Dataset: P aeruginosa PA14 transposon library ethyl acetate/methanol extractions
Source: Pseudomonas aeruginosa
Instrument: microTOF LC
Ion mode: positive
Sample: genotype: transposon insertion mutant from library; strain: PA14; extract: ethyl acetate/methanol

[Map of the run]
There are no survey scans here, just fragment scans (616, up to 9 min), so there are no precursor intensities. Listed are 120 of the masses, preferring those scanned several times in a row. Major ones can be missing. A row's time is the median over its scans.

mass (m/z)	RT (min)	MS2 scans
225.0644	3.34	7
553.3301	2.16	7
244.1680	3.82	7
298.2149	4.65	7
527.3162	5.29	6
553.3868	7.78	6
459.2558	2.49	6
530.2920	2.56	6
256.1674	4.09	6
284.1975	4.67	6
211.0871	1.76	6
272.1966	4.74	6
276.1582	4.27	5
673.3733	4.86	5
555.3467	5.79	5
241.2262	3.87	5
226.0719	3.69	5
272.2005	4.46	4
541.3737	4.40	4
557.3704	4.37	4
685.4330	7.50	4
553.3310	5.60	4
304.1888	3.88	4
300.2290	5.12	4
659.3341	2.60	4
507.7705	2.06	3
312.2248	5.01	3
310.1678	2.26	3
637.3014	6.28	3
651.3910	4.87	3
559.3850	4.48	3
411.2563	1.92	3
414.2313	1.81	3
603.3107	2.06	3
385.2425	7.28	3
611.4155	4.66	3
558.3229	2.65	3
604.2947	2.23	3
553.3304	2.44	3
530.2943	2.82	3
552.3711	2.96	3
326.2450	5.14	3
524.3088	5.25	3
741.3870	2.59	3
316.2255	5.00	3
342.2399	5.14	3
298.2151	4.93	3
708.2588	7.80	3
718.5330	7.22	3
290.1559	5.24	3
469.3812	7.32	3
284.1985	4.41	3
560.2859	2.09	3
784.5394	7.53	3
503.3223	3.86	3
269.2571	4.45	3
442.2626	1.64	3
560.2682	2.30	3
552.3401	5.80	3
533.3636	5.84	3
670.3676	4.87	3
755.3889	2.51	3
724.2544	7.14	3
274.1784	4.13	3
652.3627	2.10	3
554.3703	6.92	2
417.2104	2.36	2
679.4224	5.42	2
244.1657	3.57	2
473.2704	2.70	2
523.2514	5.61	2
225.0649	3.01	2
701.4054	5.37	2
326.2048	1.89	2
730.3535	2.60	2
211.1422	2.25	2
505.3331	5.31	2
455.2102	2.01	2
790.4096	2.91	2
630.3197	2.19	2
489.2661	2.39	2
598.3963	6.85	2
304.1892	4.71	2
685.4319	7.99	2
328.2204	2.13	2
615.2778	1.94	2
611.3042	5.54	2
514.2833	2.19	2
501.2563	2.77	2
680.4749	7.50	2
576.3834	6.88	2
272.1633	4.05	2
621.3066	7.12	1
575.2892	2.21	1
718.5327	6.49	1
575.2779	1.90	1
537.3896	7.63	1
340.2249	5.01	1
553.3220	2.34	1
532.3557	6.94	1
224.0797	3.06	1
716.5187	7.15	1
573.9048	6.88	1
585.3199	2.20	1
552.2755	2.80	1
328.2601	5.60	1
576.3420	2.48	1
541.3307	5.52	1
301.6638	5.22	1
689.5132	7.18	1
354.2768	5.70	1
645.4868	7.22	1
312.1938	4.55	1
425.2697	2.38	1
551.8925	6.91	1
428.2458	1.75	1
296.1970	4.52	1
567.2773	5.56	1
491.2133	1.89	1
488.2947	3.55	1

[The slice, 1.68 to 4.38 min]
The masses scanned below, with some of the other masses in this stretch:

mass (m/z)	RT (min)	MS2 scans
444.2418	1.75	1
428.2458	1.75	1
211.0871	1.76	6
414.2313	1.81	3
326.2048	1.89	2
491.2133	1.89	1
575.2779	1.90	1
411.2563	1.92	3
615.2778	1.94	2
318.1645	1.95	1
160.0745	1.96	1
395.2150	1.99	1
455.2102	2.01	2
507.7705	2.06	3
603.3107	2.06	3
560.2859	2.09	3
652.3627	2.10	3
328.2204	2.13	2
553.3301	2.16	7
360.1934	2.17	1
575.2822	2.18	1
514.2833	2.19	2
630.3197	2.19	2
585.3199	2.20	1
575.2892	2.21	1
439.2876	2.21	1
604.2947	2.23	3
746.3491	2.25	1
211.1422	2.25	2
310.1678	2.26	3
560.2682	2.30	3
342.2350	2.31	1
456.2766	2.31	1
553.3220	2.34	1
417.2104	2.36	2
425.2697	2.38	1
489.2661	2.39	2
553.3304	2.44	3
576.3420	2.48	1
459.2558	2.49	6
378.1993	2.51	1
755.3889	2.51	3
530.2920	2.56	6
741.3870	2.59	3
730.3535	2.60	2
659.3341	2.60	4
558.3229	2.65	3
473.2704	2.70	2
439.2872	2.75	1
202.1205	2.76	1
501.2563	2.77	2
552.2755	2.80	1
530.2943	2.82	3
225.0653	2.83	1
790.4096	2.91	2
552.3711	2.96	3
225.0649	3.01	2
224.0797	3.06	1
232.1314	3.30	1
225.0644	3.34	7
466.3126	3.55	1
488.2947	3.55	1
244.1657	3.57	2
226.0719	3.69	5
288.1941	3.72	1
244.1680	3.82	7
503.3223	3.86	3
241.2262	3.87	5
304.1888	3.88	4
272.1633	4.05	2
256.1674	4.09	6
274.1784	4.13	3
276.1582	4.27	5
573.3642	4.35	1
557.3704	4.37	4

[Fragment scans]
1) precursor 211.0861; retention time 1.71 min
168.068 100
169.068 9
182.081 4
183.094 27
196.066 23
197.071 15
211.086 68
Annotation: [M+H]+ of C13H10N2O, probably Pyocyanin, C[n+]1c2ccccc2nc2c([O-])cccc21.
Peaks:
- 211.086: precursor
- 197.071: C12H9N2O+
- 183.094: C12H11N2+
Possible structures for C13H10N2O [M+H]+ (probability):
- Pyocyanin, C[n+]1c2ccccc2nc2c([O-])cccc21 0.88
- other 0.12

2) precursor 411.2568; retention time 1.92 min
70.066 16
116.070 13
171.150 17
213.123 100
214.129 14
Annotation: Likely CC(C)C(N)C(=O)NC(C(=O)N1CCCC1C(=O)N1CCCC1C(=O)O)C(C)C or a close isomer (C20H34N4O5, [M+H]+).
Peaks:
- 213.123: C10H17N2O3+
- 171.150: C9H19N2O+
- 116.070: C5H10NO2+
- 70.066: C4H8N+

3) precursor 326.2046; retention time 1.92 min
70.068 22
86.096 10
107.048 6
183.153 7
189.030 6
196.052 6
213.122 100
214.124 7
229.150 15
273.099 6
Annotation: Tentative composition C16H28N3O4+.
Peaks:
- 213.122: C10H17N2O3+
- 86.096: C5H12N+
Possible structures for C16H27N3O4 [M+H]+ (probability):
- Ile-Pro-Pro, CCC(C)C(N)C(=O)N1CCCC1C(=O)N1CCCC1C(=O)O 0.32
- Leu-Pro-Pro, CC(C)CC(N)C(=O)N1CCCC1C(=O)N1CCCC1C(=O)O 0.21
- other 0.47

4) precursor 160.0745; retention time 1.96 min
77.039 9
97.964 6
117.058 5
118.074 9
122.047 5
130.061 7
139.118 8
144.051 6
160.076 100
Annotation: Tentative composition C10H10NO+. A better scan would help confirm this.

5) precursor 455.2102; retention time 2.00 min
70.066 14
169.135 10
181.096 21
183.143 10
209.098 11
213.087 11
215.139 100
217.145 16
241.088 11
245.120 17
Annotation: Likely formula C20H30N4O8 ([M+H]+, ion C20H31N4O8+). A better scan would help confirm this.
Peaks:
- 215.139: C10H19N2O3+
- 213.087: C9H13N2O4+
- 209.098: C15H13O+
- 181.096: C9H13N2O2+
- 169.135: C9H17N2O+
- 70.066: C4H8N+
Possible structures for C20H30N4O8 [M+H]+ (probability):
- CC(C)C(NC(=O)C1CCCN1C(=O)C(CCC(=O)O)NC(=O)C1CCC(=O)N1)C(=O)O (in silico) 0.13
- other 0.87

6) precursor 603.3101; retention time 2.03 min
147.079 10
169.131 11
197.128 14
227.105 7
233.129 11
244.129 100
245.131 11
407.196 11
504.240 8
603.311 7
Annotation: Tentative composition C29H43N6O8+. A better scan would help confirm this.
Peaks:
- 603.311: precursor
- 244.129: C10H18N3O4+
- 233.129: C13H17N2O2+
- 197.128: C10H17N2O2+
- 147.079: C10H11O+
Possible structures for C29H42N6O8 [M+H]+ (probability):
- CC(C)C(N)C(=O)N1CCCC1C(=O)NC(Cc1ccc(O)cc1)C(=O)N1CCCC1C(=O)NC(CCC(N)=O)C(=O)O 0.24
- other 0.76

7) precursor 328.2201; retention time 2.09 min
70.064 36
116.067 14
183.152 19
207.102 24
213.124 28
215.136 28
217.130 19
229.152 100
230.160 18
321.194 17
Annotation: Tentative composition C16H30N3O4+. Much of the strong signal is not assigned to this ion.

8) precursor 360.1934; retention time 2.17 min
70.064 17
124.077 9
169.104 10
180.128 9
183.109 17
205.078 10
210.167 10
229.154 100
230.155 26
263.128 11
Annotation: Tentative composition C16H30N3O4S+. A better scan would help confirm this.
Peaks:
- 229.154: C11H21N2O3+
- 169.104: C10H17S+
- 124.077: C7H10NO+
- 70.064: C4H8N+
Possible structures for C16H29N3O4S [M+H]+ (probability):
- Met-Pro-Ile, CCC(C)C(NC(=O)C1CCCN1C(=O)C(N)CCSC)C(=O)O 0.11
- CSCCC(N)C(=O)N1CCC(C(=O)NC(C(=O)O)C(C)C)CC1 0.07
- Met-Pro-Leu, CSCCC(N)C(=O)N1CCCC1C(=O)NC(CC(C)C)C(=O)O 0.05
- other 0.77

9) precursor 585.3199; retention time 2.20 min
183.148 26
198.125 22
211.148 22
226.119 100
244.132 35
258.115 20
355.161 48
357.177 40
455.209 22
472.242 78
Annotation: Likely formula C26H44N6O9 ([M+H]+, ion C26H45N6O9+). A better scan would help confirm this.
Peaks:
- 455.209: C20H31N4O8+
- 226.119: C10H16N3O3+
- 211.148: C16H19+
- 183.148: C10H19N2O+
Possible structures for C26H44N6O9 [M+H]+ (probability):
- CCC(C)C(N)C(=O)N1CCCC1C(=O)NC(CCC(N)=O)C(=O)NC(CCC(=O)O)C(=O)NC(C(=O)O)C(C)C (in silico) 0.06
- CC(C)CC(N)C(=O)N1CCCC1C(=O)NC(CCC(N)=O)C(=O)NC(CCC(=O)O)C(=O)NC(C(=O)O)C(C)C (in silico) 0.04
- other 0.90

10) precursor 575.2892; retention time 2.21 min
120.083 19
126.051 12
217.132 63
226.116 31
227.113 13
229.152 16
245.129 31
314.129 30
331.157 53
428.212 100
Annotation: [M+H]+ of C27H38N6O8; a weak lead is NC(=O)CCC(NC(=O)C1CCCN1C(=O)C1CCCN1C(=O)C(N)Cc1ccccc1)C(=O)NC(CO)C(=O)O or something close to it. A better scan would help confirm this.
Peaks:
- 245.129: C14H17N2O2+
- 229.152: C11H21N2O3+
- 226.116: C5H16N5O5+

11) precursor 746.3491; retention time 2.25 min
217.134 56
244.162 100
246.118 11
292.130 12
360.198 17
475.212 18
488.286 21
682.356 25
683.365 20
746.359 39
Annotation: Likely formula C35H51N7O9S ([M+H]+, ion C35H52N7O9S+). A better scan would help confirm this.
Peaks:
- 746.359: precursor
- 244.162: C10H22N5S+
- 217.134: C13H17N2O+
Possible structures for C35H51N7O9S [M+H]+ (probability):
- CS(=O)CCC(NC(=O)C1CCC(=O)N1)C(=O)N1CCCC1C(=O)NC(Cc1ccccc1)C(=O)N1CCCC1C(=O)NC(CCCCN)C(=O)O (in silico) 0.16
- other 0.84

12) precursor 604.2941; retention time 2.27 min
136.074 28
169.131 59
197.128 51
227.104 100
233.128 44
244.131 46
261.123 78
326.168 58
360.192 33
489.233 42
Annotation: Likely beta-casochemotide-1, CC(C)C(NC(=O)C1CCCN1C(=O)C(N)Cc1ccc(O)cc1)C(=O)NC(CCC(=O)O)C(=O)N1CCCC1C(=O)O or a close isomer (C29H41N5O9, [M+H]+).
Peaks:
- 489.233: C24H33N4O7+
- 261.123: C14H17N2O3+
- 233.128: C13H17N2O2+
- 197.128: C10H17N2O2+

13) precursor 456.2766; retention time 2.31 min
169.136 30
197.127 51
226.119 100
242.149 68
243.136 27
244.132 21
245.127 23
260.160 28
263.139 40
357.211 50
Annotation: Likely formula C21H37N5O6 ([M+H]+, ion C21H38N5O6+).
Peaks:
- 357.211: C16H29N4O5+
- 263.139: C14H19N2O3+
- 260.160: C11H22N3O4+
- 245.127: C14H17N2O2+
- 244.132: C15H18NO2+
- 242.149: C11H20N3O3+
- 226.119: C10H16N3O3+
Possible structures for C21H37N5O6 [M+H]+ (probability):
- CC(C)CC(NC(=O)C(CCC(N)=O)NC(=O)C1CCCN1C(=O)C(N)C(C)C)C(=O)O (in silico) 0.07
- CCC(C)C(NC(=O)C(CCC(N)=O)NC(=O)C1CCCN1C(=O)C(N)C(C)C)C(=O)O (in silico) 0.04
- other 0.89

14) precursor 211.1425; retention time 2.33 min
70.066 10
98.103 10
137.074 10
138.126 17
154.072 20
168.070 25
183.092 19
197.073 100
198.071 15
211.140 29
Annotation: Tentative composition C11H19N2O2+. A better scan would help confirm this. Much of the strong signal is not assigned to this ion.

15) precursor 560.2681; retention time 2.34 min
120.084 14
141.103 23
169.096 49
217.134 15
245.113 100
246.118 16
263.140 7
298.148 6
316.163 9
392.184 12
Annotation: Likely CC(N)C(=O)N1CCCC1C(=O)NC(Cc1ccccc1)C(=O)N1CCCC1C(=O)NC(CCC(=O)O)C(=O)O or a close isomer (C27H37N5O8, [M+H]+).
Peaks:
- 245.113: C10H17N2O5+
- 217.134: C13H17N2O+
- 141.103: C7H13N2O+

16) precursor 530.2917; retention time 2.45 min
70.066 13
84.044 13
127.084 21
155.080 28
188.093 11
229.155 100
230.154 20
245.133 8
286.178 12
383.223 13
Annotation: Tentative composition C22H40N7O8+. The call may need more than this one scan.
Peaks:
- 230.154: C15H20NO+
- 229.155: C11H21N2O3+
- 84.044: C4H6NO+
- 70.066: C4H8N+

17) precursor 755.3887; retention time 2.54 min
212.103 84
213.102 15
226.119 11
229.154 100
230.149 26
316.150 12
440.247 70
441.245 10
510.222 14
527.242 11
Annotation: Likely formula C33H54N8O12 ([M+H]+, ion C33H55N8O12+).
Peaks:
- 510.222: C22H32N5O9+
- 230.149: C10H20N3O3+
- 226.119: C10H16N3O3+
- 213.102: C13H13N2O+
- 212.103: C9H14N3O3+

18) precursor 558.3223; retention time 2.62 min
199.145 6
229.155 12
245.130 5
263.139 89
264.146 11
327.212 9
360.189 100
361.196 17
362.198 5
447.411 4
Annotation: Tentative composition C24H44N7O8+. The call may need more than this one scan.
Peaks:
- 361.196: C16H29N2O7+
- 360.189: C14H26N5O6+
- 263.139: C14H19N2O3+
- 229.155: C11H21N2O3+
- 199.145: C10H19N2O2+

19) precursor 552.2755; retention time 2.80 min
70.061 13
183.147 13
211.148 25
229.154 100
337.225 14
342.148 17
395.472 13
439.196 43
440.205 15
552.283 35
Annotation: [M+Na]+ of C27H39N5O6; a weak lead is CCC(C)C(NC(=O)C1CCCN1C(=O)CNC(=O)C1CCCN1C(=O)C(N)Cc1ccccc1)C(=O)O or something close to it. This ion alone may not settle the call.

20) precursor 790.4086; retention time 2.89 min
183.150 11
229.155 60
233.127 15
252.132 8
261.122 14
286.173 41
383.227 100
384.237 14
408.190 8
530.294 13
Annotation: [M+H]+ of C41H55N7O9; a weak lead is CCC(C)C(NC(=O)C1CCCN1C(=O)CNC(=O)C1CCCN1C(=O)C(Cc1ccccc1)NC(=O)C1CCCN1C(=O)C(N)Cc1ccc(O)cc1)C(=O)O or something close to it.
Peaks:
- 229.155: C11H21N2O3+
- 183.150: C10H19N2O+

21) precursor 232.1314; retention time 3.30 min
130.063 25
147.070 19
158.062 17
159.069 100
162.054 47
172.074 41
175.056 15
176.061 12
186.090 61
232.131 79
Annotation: Tentatively 1-hydroxy-2-pentylquinolin-4-one, CCCCCc1cc(=O)c2ccccc2n1O (C14H17NO2, [M+H]+).
Peaks:
- 232.131: precursor
- 186.090: C12H12NO+
- 172.074: C11H10NO+
- 162.054: C9H8NO2+
- 158.062: C10H8NO+
Possible structures for C14H17NO2 [M+H]+ (probability):
- 1-hydroxy-2-pentylquinolin-4-one, CCCCCc1cc(=O)c2ccccc2n1O 0.55
- other 0.45

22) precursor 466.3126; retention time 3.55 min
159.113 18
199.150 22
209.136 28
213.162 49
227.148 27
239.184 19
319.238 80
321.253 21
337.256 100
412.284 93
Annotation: [M+H]+ of C26H43NO6, probably glycocholic acid, CC(CCC(=O)NCC(=O)O)C1CCC2C3C(O)CC4CC(O)CCC4(C)C3CC(O)C12C. Likely class: Steroids and steroid derivatives.
Peaks:
- 412.284: C26H38NO3+
- 319.238: C24H31+
- 213.162: C16H21+
- 209.136: C9H21O5+
- 199.150: C15H19+
Possible structures for C26H43NO6 [M+H]+ (probability):
- glycocholic acid, CC(CCC(=O)NCC(=O)O)C1CCC2C3C(O)CC4CC(O)CCC4(C)C3CC(O)C12C 0.78
- CC(CCC(=O)NCC(=O)O)C1CCC2C3(O)CCC4CC(O)CCC4(C)C3CC(O)C12C 0.05
- other 0.17

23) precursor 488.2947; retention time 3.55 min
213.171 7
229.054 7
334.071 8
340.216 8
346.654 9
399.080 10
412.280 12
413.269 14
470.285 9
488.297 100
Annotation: Appears at about the same time as scan 22, and together they fit one molecule, C26H43NO6, as [M+H]+ there and [M+Na]+ here. The ion is then C26H43NNaO6+.
Peaks:
- 488.297: precursor
- 470.285: C26H41NNaO5+
Possible structures for C26H43NO6 [M+Na]+ (probability):
- glycocholic acid, CC(CCC(=O)NCC(=O)O)C1CCC2C3C(O)CC4CC(O)CCC4(C)C3CC(O)C12C 0.13
- other 0.87

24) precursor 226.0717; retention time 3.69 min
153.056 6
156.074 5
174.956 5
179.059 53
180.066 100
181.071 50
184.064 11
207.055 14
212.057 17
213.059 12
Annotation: Tentative composition C13H9N2O2+. What was isolated is the M+1 isotope of that ion.

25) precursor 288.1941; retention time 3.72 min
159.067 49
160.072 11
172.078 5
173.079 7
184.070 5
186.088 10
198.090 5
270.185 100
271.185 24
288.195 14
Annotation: Tentative composition C18H26NO2+. A better scan would help confirm this.
Peaks:
- 288.195: precursor
- 270.185: C18H24NO+

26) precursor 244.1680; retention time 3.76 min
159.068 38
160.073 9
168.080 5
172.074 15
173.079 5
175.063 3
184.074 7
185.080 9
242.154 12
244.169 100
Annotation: Tentative composition C16H22NO+. A better scan would help confirm this.
Peaks:
- 244.169: precursor
- 172.074: C11H10NO+

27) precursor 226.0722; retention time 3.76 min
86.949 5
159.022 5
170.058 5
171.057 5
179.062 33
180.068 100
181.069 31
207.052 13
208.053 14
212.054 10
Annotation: [M+H]+ of C13H8N2O2, probably phenazine-1-carboxylic acid, O=C(O)c1cccc2nc3ccccc3nc12. What was isolated is the M+1 isotope of that ion.

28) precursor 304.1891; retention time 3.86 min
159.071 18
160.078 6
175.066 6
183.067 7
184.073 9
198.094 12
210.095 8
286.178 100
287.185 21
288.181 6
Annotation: The ion is C18H26NO3+. A better scan would help confirm this.
Peaks:
- 286.178: C18H24NO2+

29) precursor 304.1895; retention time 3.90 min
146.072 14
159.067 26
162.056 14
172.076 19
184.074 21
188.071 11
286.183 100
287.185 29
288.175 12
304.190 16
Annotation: The ion is C18H26NO3+. A better scan would help confirm this.
Peaks:
- 304.190: precursor
- 286.183: C18H24NO2+
- 188.071: C11H10NO2+
- 172.076: C11H10NO+
- 162.056: C9H8NO2+

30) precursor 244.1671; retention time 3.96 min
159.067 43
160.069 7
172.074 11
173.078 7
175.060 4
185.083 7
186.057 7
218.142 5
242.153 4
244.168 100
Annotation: Likely formula C16H21NO ([M+H]+, ion C16H22NO+).
Peaks:
- 244.168: precursor
- 172.074: C11H10NO+

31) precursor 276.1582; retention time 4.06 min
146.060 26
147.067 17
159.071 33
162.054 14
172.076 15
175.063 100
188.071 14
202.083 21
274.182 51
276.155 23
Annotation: Likely formula C16H21NO3 ([M+H]+, ion C16H22NO3+). Likely class: Quinolines and derivatives.
Peaks:
- 188.071: C11H10NO2+
- 172.076: C11H10NO+
- 162.054: C9H8NO2+
- 146.060: C9H8NO+
Possible structures for C16H21NO3 [M+H]+ (probability):
- 3-hydroxy-2-(7-hydroxyheptyl)-1H-quinolin-4-one, OCCCCCCCc1nc2ccccc2c(O)c1O (in silico) 0.11
- other 0.89

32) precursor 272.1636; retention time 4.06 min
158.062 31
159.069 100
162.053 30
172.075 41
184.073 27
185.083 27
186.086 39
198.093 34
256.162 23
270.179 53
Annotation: Likely formula C17H21NO2 ([M+H]+, ion C17H22NO2+). Much of the strong signal is not assigned to this ion.

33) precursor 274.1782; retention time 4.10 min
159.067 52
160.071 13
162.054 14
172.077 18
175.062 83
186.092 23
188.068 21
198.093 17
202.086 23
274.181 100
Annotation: Likely formula C17H23NO2 ([M+H]+, ion C17H24NO2+). Likely class: Quinolines and derivatives.
Peaks:
- 274.181: precursor
- 202.086: C12H12NO2+
- 186.092: C12H12NO+
- 172.077: C11H10NO+
- 162.054: C9H8NO2+
Possible structures for C17H23NO2 [M+H]+ (probability):
- 1-hydroxy-2-octylquinolin-4-one, CCCCCCCCc1cc(=O)c2ccccc2n1O 0.22
- 2-n-octyl-4-hydroxyquinoline N-oxide, CCCCCCCCc1cc(O)c2ccccc2[n+]1[O-] 0.08
- 2-heptyl-1-methoxy-4(1H)-quinolinone, CCCCCCCc1cc(=O)c2ccccc2n1OC 0.06
- other 0.64

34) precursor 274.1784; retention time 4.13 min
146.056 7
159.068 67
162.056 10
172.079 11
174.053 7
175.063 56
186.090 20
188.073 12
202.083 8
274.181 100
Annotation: Tentative composition C17H24NO2+. A better scan would help confirm this.
Peaks:
- 186.090: C12H12NO+
- 174.053: C10H8NO2+
- 162.056: C9H8NO2+
Possible structures for C17H23NO2 [M+H]+ (probability):
- 1-hydroxy-2-octylquinolin-4-one, CCCCCCCCc1cc(=O)c2ccccc2n1O 0.05
- 3-hydroxy-2-octyl-1H-quinolin-4-one, CCCCCCCCc1nc2ccccc2c(O)c1O (in silico) 0.04
- 2-n-octyl-4-hydroxyquinoline N-oxide, CCCCCCCCc1cc(O)c2ccccc2[n+]1[O-] 0.03
- other 0.88

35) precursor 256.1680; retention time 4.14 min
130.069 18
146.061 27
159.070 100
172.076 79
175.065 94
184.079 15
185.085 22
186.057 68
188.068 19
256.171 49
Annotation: Elutes with scan 33, and together they fit one molecule, C17H23NO2, as [M+H]+ there and [M+H-H2O]+ here. So this ion is probably C17H22NO+.

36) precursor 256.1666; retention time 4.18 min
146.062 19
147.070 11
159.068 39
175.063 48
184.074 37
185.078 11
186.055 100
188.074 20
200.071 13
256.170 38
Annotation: Elutes with scan 33, and the two masses fit one molecule, C17H23NO2, as [M+H]+ there and [M+H-H2O]+ here. Without that clue: Reads as calcium adduct ion (CaC13H28O2+).

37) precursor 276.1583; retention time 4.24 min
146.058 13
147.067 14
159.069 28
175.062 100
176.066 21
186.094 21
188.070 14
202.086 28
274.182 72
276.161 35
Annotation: Likely formula C16H21NO3 ([M+H]+, ion C16H22NO3+).
Peaks:
- 276.161: precursor
- 202.086: C12H12NO2+
- 188.070: C11H10NO2+
- 146.058: C9H8NO+
Possible structures (probability):
- 2-heptyl-1,3-dihydroxyquinolin-4-one, CCCCCCCc1c(O)c(=O)c2ccccc2n1O as [M+H]+ 0.14
- 1-hydroxy-2-(7-hydroxyheptyl)quinolin-1-ium-4-ol, OCCCCCCCc1cc(O)c2ccccc2[n+]1O as [M+H]+ 0.11
- 3-hydroxy-2-(7-hydroxyheptyl)-1H-quinolin-4-one, OCCCCCCCc1nc2ccccc2c(O)c1O as [M+H]+ (in silico) 0.11
- other 0.64

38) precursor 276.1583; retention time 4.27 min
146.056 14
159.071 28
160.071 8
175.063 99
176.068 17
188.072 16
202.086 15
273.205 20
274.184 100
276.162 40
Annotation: The ion is C16H22NO3+.

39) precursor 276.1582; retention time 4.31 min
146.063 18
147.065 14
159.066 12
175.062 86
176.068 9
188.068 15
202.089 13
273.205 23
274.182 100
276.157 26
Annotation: Likely formula C16H21NO3 ([M+H]+, ion C16H22NO3+). Much of the strong signal is not assigned to this ion.

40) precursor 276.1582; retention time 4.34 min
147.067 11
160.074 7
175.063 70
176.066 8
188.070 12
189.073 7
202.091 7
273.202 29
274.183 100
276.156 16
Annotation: Likely formula C16H21NO3 ([M+H]+, ion C16H22NO3+).

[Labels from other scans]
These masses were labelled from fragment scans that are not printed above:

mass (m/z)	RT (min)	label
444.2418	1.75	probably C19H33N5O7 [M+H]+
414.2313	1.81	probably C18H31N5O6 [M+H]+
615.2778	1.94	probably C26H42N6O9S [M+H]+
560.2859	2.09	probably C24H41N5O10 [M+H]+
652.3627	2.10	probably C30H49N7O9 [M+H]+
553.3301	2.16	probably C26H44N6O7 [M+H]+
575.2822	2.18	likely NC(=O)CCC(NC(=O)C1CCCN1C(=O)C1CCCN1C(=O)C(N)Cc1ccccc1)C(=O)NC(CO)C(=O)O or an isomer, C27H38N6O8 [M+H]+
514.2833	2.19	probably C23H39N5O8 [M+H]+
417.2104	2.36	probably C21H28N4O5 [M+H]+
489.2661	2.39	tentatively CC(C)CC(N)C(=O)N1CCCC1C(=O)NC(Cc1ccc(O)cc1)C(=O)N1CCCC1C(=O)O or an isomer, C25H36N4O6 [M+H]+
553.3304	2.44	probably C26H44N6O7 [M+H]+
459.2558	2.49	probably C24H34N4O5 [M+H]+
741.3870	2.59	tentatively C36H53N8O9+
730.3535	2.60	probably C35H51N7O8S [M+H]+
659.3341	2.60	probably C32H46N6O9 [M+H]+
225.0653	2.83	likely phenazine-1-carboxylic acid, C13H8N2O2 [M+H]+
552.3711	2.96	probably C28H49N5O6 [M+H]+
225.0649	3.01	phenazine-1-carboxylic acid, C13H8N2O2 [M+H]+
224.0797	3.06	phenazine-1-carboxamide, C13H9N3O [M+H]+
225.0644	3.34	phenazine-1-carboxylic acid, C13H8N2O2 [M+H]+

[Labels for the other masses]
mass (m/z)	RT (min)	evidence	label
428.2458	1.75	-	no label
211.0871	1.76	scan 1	likely Pyocyanin, C13H10N2O [M+H]+
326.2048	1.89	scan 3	tentatively C16H28N3O4+
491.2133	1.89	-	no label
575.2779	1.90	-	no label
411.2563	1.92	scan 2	likely CC(C)C(N)C(=O)NC(C(=O)N1CCCC1C(=O)N1CCCC1C(=O)O)C(C)C or an isomer, C20H34N4O5 [M+H]+
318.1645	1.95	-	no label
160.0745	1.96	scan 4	tentatively C10H10NO+
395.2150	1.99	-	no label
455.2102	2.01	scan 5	probably C20H30N4O8 [M+H]+
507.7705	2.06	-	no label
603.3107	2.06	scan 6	tentatively C29H43N6O8+
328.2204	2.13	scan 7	tentatively C16H30N3O4+ (the spectrum may be mixed)
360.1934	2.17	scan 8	tentatively C16H30N3O4S+
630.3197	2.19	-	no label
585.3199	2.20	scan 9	probably C26H44N6O9 [M+H]+
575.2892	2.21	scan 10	tentatively NC(=O)CCC(NC(=O)C1CCCN1C(=O)C1CCCN1C(=O)C(N)Cc1ccccc1)C(=O)NC(CO)C(=O)O or an isomer, C27H38N6O8 [M+H]+
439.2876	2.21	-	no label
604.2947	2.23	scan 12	likely beta-casochemotide-1 or an isomer, C29H41N5O9 [M+H]+
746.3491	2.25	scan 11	probably C35H51N7O9S [M+H]+
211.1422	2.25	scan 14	tentatively C11H19N2O2+ (the spectrum may be mixed)
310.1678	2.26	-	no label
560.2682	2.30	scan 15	likely CC(N)C(=O)N1CCCC1C(=O)NC(Cc1ccccc1)C(=O)N1CCCC1C(=O)NC(CCC(=O)O)C(=O)O or an isomer, C27H37N5O8 [M+H]+
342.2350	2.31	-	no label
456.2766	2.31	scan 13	probably C21H37N5O6 [M+H]+
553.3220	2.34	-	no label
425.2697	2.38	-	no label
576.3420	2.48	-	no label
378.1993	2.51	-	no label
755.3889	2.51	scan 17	probably C33H54N8O12 [M+H]+
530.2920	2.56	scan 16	tentatively C22H40N7O8+
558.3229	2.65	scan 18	tentatively C24H44N7O8+
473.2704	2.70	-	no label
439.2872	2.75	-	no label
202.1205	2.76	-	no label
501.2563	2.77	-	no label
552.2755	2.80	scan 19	tentatively CCC(C)C(NC(=O)C1CCCN1C(=O)CNC(=O)C1CCCN1C(=O)C(N)Cc1ccccc1)C(=O)O or an isomer, C27H39N5O6 [M+Na]+
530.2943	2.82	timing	probably [M+H]+ of the molecule that gives 552.2755 (C27H39N5O6)
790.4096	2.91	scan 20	tentatively CCC(C)C(NC(=O)C1CCCN1C(=O)CNC(=O)C1CCCN1C(=O)C(Cc1ccccc1)NC(=O)C1CCCN1C(=O)C(N)Cc1ccc(O)cc1)C(=O)O or an isomer, C41H55N7O9 [M+H]+
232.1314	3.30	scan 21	tentatively 1-hydroxy-2-pentylquinolin-4-one, C14H17NO2 [M+H]+
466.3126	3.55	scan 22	likely glycocholic acid, C26H43NO6 [M+H]+
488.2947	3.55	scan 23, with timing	probably [M+Na]+ of the molecule that gives 466.3126 (likely glycocholic acid)
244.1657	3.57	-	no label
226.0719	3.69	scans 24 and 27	perhaps an isotope peak of C13H9N2O2+
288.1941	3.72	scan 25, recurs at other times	tentatively C18H26NO2+ (perhaps background, or a peak's tail)
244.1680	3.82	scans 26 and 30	probably C16H21NO [M+H]+
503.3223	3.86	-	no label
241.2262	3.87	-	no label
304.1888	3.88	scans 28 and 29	probably C18H26NO3+
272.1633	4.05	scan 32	probably C17H21NO2 [M+H]+ (the spectrum may be mixed)
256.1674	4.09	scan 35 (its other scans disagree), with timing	probably [M+H-H2O]+ of the molecule that gives 274.1784 (C17H23NO2)
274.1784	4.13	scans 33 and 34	probably C17H23NO2 [M+H]+
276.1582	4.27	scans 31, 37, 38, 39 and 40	probably C16H21NO3 [M+H]+
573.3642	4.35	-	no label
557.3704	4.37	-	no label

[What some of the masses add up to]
- At 2.80 min, 2 masses probably come from one molecule, tentatively CCC(C)C(NC(=O)C1CCCN1C(=O)CNC(=O)C1CCCN1C(=O)C(N)Cc1ccccc1)C(=O)O or an isomer (C27H39N5O6): 552.2755 [M+Na]+ and 530.2943 [M+H]+.
- At 3.55 min, 2 masses probably come from one molecule, likely glycocholic acid (C26H43NO6): 466.3126 [M+H]+ and 488.2947 [M+Na]+.
- At 4.13 min, 2 masses probably come from one molecule, C17H23NO2: 274.1784 [M+H]+ and 256.1674 [M+H-H2O]+.